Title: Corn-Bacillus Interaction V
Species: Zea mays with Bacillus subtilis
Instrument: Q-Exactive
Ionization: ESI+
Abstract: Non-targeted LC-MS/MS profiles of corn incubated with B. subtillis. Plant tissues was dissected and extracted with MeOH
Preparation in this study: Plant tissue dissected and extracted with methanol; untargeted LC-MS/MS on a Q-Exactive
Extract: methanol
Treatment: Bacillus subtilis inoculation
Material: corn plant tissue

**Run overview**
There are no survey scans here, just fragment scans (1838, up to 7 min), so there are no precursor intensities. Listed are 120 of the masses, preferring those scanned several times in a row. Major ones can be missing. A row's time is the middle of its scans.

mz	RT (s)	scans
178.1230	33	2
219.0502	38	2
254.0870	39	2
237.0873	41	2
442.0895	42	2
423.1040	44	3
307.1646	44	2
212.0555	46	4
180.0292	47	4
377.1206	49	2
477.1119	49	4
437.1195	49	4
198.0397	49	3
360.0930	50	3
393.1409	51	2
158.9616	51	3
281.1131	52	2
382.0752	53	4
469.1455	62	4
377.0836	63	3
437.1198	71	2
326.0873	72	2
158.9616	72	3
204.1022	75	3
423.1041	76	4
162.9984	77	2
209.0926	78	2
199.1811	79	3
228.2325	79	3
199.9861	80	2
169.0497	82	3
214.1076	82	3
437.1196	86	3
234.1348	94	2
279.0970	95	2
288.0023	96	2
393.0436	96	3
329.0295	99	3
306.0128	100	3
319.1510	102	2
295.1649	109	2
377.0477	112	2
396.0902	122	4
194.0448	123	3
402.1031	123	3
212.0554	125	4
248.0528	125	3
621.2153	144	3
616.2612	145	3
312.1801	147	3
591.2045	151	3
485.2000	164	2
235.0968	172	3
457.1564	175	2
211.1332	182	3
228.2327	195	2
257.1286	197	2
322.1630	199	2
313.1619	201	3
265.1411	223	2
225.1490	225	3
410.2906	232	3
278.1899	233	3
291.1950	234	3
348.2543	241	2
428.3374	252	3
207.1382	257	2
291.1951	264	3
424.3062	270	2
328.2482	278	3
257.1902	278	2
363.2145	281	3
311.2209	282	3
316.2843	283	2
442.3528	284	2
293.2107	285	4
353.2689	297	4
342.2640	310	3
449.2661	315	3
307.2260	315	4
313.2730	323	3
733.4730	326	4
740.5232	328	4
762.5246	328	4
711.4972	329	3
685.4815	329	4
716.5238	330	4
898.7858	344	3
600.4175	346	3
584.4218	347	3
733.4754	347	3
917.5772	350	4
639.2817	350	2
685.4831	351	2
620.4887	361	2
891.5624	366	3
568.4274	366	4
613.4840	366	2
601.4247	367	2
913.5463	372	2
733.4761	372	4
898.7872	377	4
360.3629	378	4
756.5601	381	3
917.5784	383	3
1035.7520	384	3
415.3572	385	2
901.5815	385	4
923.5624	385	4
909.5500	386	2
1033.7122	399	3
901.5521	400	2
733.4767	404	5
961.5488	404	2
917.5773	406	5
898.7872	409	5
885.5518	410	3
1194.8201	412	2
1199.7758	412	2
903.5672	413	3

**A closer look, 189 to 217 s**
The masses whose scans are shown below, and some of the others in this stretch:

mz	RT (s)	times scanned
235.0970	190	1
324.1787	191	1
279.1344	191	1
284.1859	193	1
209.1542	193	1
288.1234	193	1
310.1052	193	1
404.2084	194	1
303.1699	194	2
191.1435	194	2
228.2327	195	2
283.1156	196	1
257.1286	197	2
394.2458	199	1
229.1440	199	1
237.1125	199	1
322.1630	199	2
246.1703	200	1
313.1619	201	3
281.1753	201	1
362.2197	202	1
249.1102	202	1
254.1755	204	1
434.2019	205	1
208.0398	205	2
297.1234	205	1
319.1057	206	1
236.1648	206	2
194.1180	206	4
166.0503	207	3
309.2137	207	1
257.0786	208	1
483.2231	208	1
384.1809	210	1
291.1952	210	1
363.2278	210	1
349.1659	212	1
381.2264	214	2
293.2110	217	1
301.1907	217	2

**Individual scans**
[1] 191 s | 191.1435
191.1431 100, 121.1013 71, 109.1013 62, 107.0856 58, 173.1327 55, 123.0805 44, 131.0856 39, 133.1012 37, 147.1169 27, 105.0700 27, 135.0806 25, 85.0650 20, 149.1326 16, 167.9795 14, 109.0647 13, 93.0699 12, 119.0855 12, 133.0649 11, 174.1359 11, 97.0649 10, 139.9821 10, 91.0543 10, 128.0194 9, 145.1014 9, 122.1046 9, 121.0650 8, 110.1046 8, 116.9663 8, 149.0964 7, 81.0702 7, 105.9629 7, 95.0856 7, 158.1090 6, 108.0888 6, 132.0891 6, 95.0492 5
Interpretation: Ion formula C13H19O+; adduct and structure open. (p = 1.00).
Fragment ions:
81.0702 = C6H9+
85.0650 = C5H9O+
91.0543 = C7H7+
93.0699 = C7H9+
95.0492 = C6H7O+
95.0856 = C7H11+
97.0649 = C6H9O+
105.0700 = C8H9+
107.0856 = C8H11+
109.0647 = C7H9O+
109.1013 = C8H13+
119.0855 = C9H11+
121.0650 = C8H9O+
121.1013 = C9H13+
123.0805 = C8H11O+
131.0856 = C10H11+
133.0649 = C9H9O+
133.1012 = C10H13+
135.0806 = C9H11O+
145.1014 = C11H13+
147.1169 = C11H15+
149.0964 = C10H13O+
149.1326 = C11H17+
173.1327 = C13H17+
191.1431 = C13H19O+ precursor

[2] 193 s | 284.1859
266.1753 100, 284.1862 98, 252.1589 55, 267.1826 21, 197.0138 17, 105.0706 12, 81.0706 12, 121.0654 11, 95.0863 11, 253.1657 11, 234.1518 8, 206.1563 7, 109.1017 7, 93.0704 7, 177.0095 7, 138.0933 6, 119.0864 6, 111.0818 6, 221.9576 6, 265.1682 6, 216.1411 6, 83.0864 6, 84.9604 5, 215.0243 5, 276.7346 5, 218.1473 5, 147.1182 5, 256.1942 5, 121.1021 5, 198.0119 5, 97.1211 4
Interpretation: Ion formula C15H26NO4+; adduct and structure open. (p = 1.00).
Fragment ions:
81.0706 = C6H9+
83.0864 = C6H11+
93.0704 = C7H9+
95.0863 = C7H11+
105.0706 = C8H9+
109.1017 = C8H13+
119.0864 = C9H11+
121.0654 = C8H9O+
121.1021 = C9H13+
252.1589 = C14H22NO3+
266.1753 = C15H24NO3+
267.1826 = C15H25NO3+•
284.1862 = C15H26NO4+ precursor

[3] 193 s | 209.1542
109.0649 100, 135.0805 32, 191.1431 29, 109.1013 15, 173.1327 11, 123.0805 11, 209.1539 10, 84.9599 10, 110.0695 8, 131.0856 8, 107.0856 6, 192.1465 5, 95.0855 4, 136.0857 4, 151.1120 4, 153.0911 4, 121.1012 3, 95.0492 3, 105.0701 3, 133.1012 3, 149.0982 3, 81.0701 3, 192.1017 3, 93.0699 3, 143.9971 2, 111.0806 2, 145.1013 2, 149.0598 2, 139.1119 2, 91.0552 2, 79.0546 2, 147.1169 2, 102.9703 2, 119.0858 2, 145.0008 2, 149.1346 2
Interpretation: Likely formula C13H20O2 ([M+H]+, ion C13H21O2+). (p = 0.85).
Fragment ions:
95.0855 = C7H11+
107.0856 = C8H11+
109.0649 = C7H9O+
109.1013 = C8H13+
123.0805 = C8H11O+
131.0856 = C10H11+
135.0805 = C9H11O+
173.1327 = C13H17+
191.1431 = C13H19O+
209.1539 = C13H21O2+ precursor

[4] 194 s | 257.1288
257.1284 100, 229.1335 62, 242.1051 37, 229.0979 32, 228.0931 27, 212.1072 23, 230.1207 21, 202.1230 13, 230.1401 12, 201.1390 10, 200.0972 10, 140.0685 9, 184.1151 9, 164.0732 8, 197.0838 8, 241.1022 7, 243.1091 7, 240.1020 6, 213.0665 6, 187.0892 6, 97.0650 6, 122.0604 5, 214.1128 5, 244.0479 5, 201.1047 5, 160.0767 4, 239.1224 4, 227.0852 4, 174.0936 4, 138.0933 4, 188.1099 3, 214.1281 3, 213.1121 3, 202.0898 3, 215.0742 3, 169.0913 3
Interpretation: Ion formula C15H17N2O2+; adduct and structure open. (p = 1.00).
Fragment ions:
97.0650 = C6H9O+
122.0604 = C7H8NO+
160.0767 = C10H10NO+
197.0838 = C13H11NO+•
201.1390 = C13H17N2+
202.1230 = C13H16NO+
212.1072 = C14H14NO+
213.0665 = C12H9N2O2+
229.0979 = C13H13N2O2+
229.1335 = C14H17N2O+
240.1020 = C15H14NO2+
242.1051 = C14H14N2O2+•
257.1284 = C15H17N2O2+ precursor

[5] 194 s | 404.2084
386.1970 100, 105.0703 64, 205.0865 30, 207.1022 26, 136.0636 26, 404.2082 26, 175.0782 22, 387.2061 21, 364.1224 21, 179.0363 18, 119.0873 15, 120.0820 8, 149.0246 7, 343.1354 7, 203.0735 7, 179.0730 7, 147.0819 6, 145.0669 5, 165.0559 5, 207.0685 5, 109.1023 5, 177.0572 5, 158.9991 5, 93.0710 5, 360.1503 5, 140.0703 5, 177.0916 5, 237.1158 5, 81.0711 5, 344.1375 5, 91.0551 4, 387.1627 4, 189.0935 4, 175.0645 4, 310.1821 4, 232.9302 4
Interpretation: Precursor loses H2O to 386.1970. Low-mass fragments fit 105.0703 C8H9+.

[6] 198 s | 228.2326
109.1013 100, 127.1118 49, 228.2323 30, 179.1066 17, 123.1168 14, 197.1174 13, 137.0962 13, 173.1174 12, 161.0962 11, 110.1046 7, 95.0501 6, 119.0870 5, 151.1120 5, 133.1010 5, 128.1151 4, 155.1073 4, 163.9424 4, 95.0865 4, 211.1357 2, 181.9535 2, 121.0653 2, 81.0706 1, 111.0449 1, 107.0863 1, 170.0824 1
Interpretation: Ion formula C14H30NO+; adduct and structure open. (p = 0.94).
Fragment ions:
109.1013 = C8H13+
123.1168 = C9H15+
127.1118 = C8H15O+
228.2323 = C14H30NO+ precursor

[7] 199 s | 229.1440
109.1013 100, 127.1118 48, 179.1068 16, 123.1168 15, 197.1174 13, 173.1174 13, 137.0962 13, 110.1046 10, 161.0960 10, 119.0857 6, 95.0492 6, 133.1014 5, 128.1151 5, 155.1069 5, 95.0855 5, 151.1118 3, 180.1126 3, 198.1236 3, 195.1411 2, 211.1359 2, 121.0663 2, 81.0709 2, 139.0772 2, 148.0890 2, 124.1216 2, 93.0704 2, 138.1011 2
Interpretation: Likely formula C12H20O4 ([M+H]+, ion C12H21O4+). (p = 0.98). Class: Keto acids and derivatives.
Fragment ions:
95.0492 = C6H7O+
95.0855 = C7H11+
109.1013 = C8H13+
119.0857 = C9H11+
123.1168 = C9H15+
127.1118 = C8H15O+
133.1014 = C10H13+
137.0962 = C9H13O+
155.1069 = C9H15O2+
161.0960 = C11H13O+
173.1174 = C9H17O3+
179.1068 = C11H15O2+
197.1174 = C11H17O3+

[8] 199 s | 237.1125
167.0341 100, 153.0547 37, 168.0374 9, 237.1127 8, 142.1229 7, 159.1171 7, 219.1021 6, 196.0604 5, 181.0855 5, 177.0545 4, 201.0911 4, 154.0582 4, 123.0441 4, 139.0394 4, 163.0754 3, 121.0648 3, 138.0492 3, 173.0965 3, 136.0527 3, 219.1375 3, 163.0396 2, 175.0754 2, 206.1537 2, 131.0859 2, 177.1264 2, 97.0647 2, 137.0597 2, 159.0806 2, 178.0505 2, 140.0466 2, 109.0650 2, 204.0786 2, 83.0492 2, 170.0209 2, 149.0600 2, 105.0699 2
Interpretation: Ion formula probably C13H17O4+. (p = 0.63).
Fragment ions:
153.0547 = C8H9O3+
159.1171 = C12H15+
167.0341 = C8H7O4+
177.0545 = C10H9O3+
181.0855 = C10H13O3+
201.0911 = C13H13O2+
219.1021 = C13H15O3+
237.1127 = C13H17O4+ precursor

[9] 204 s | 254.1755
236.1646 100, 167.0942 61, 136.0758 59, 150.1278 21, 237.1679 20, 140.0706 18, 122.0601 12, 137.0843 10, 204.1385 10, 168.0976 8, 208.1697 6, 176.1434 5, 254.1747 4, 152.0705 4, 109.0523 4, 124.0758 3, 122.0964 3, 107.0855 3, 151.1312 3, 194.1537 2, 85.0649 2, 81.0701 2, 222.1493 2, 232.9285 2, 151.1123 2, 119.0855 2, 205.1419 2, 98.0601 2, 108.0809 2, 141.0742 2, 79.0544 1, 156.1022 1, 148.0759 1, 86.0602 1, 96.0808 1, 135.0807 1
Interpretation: Likely formula C14H23NO3 ([M+H]+, ion C14H24NO3+). (p = 0.95).
Fragment ions:
122.0601 = C7H8NO+
136.0758 = C8H10NO+
137.0843 = C8H11NO+•
140.0706 = C7H10NO2+
150.1278 = C10H16N+
167.0942 = C9H13NO2+•
176.1434 = C12H18N+
204.1385 = C13H18NO+
208.1697 = C13H22NO+
236.1646 = C14H22NO2+
254.1747 = C14H24NO3+ precursor

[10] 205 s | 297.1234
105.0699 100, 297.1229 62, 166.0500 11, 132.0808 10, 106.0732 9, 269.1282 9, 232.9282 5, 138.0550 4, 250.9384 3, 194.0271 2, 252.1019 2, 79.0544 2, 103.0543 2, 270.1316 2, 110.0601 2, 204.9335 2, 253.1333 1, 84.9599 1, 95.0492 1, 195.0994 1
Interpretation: Ion formula probably C17H17N2O3+. (p = 0.83).
Fragment ions:
105.0699 = C8H9+
132.0808 = C9H10N+
166.0500 = C8H8NO3+
269.1282 = C16H17N2O2+
297.1229 = C17H17N2O3+ precursor
Structure candidates, most likely first:
CCc1cc(=O)oc2nc(CCc3ccccc3)[nH]c(=O)c12 as [M+H]+ (0.05)
COc1cc2c(cc1O)N=CC1CC3C=CC=CC3N1C2=O as [M+H]+ (0.04)
O=C(O)C1=CC(=CC=NCCc2ccccc2)CC(C(=O)O)N1 as [M+H-H2O]+ (0.04)
none of these (0.87)

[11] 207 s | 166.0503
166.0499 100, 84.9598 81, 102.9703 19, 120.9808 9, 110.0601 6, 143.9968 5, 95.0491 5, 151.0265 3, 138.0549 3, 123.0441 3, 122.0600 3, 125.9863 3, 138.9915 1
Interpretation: Ion formula probably C8H8NO3+. May be an in-source fragment.

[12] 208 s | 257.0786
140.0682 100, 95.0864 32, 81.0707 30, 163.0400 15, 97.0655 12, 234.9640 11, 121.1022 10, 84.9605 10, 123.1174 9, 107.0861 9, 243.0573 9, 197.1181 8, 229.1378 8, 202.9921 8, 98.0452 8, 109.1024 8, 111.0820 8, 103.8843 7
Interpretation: Ion formula C13H14NaO4+; adduct and structure open. This ion alone may not settle the call.

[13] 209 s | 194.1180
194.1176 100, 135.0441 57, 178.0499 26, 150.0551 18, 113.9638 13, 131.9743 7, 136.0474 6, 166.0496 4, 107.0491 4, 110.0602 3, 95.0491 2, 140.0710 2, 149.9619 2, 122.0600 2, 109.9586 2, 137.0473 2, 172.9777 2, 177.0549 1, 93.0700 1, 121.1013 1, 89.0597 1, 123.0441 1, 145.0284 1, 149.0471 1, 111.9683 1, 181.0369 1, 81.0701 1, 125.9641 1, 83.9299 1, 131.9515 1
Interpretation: Likely formula C11H15NO2 ([M+H]+, ion C11H16NO2+). (p = 0.74).
Fragment ions:
107.0491 = C7H7O+
110.0602 = C6H8NO+
135.0441 = C8H7O2+
150.0551 = C8H8NO2+
194.1176 = C11H16NO2+ precursor

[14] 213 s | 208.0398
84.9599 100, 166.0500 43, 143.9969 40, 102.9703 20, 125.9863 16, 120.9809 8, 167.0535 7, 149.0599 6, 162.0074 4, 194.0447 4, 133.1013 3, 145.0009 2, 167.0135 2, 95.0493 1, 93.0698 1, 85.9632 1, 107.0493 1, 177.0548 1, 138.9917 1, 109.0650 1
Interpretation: Probably not a sample metabolite as such: calcium adduct ion, CaC7H10N3O2+. This scan alone may not settle the call. (p = 0.77)

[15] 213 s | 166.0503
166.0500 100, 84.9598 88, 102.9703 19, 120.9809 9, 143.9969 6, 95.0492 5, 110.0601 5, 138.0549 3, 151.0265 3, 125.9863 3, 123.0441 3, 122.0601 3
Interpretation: Probably not a sample metabolite as such: calcium adduct ion, CaC2H12N3O3+. (p = 0.59)

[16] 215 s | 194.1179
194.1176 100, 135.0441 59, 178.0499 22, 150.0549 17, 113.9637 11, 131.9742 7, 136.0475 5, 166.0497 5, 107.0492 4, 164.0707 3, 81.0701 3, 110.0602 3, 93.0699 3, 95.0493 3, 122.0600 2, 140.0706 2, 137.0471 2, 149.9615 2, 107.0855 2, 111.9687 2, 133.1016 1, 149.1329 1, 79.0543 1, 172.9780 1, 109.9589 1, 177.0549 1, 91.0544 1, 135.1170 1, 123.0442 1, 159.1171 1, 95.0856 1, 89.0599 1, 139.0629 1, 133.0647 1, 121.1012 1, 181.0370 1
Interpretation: Likely formula C11H15NO2 ([M+H]+, ion C11H16NO2+). (p = 0.73).
Fragment ions:
81.0701 = C6H9+
93.0699 = C7H9+
95.0493 = C6H7O+
107.0492 = C7H7O+
110.0602 = C6H8NO+
135.0441 = C8H7O2+
150.0549 = C8H8NO2+
164.0707 = C9H10NO2+
194.1176 = C11H16NO2+ precursor

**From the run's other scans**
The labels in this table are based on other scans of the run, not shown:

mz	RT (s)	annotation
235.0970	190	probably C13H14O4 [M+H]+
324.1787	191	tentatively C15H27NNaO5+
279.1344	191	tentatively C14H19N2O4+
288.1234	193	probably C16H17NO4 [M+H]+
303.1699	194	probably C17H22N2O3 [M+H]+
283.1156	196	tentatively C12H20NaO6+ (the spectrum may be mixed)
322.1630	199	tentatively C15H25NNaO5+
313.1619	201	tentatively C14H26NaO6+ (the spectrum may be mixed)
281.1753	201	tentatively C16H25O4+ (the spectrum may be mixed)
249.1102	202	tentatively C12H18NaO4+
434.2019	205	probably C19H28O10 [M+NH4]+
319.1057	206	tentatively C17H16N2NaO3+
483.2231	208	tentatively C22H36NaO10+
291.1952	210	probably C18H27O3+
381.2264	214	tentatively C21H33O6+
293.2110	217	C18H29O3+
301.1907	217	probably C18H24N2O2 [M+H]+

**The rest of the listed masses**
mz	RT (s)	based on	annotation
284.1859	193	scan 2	C15H26NO4+
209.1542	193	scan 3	probably C13H20O2 [M+H]+
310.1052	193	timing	probably [M+Na]+ of the molecule that gives 288.1234 (C16H17NO4)
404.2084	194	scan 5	unknown
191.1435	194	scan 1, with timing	probably [M+H-H2O]+ of the molecule that gives 209.1542 (C13H20O2)
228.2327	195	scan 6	C14H30NO+
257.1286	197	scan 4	C15H17N2O2+
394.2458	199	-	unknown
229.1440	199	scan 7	probably C12H20O4 [M+H]+
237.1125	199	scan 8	tentatively C13H17O4+
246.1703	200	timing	probably [M+NH4]+ of the molecule that gives 229.1440 (C12H20O4)
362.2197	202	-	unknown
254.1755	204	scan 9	probably C14H23NO3 [M+H]+
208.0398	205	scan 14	probably a calcium adduct ion
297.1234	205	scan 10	tentatively C17H17N2O3+
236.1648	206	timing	probably [M+H-H2O]+ of the molecule that gives 254.1755 (C14H23NO3)
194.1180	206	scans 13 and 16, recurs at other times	probably C11H15NO2 [M+H]+ (perhaps background, or a peak's tail)
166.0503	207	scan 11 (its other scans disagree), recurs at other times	tentatively C8H8NO3+ (perhaps background, or a peak's tail)
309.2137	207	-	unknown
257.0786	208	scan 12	probably C13H14NaO4+
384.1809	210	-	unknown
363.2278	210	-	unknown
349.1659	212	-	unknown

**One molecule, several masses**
- At 193 s, 2 masses probably come from one molecule, C13H20O2: 209.1542 [M+H]+ and 191.1435 [M+H-H2O]+.
- At 193 s, 2 masses probably come from one molecule, C16H17NO4: 288.1234 [M+H]+ and 310.1052 [M+Na]+.
- At 199 s, 2 masses probably come from one molecule, C12H20O4: 229.1440 [M+H]+ and 246.1703 [M+NH4]+.
- At 204 s, 2 masses probably come from one molecule, C14H23NO3: 254.1755 [M+H]+ and 236.1648 [M+H-H2O]+.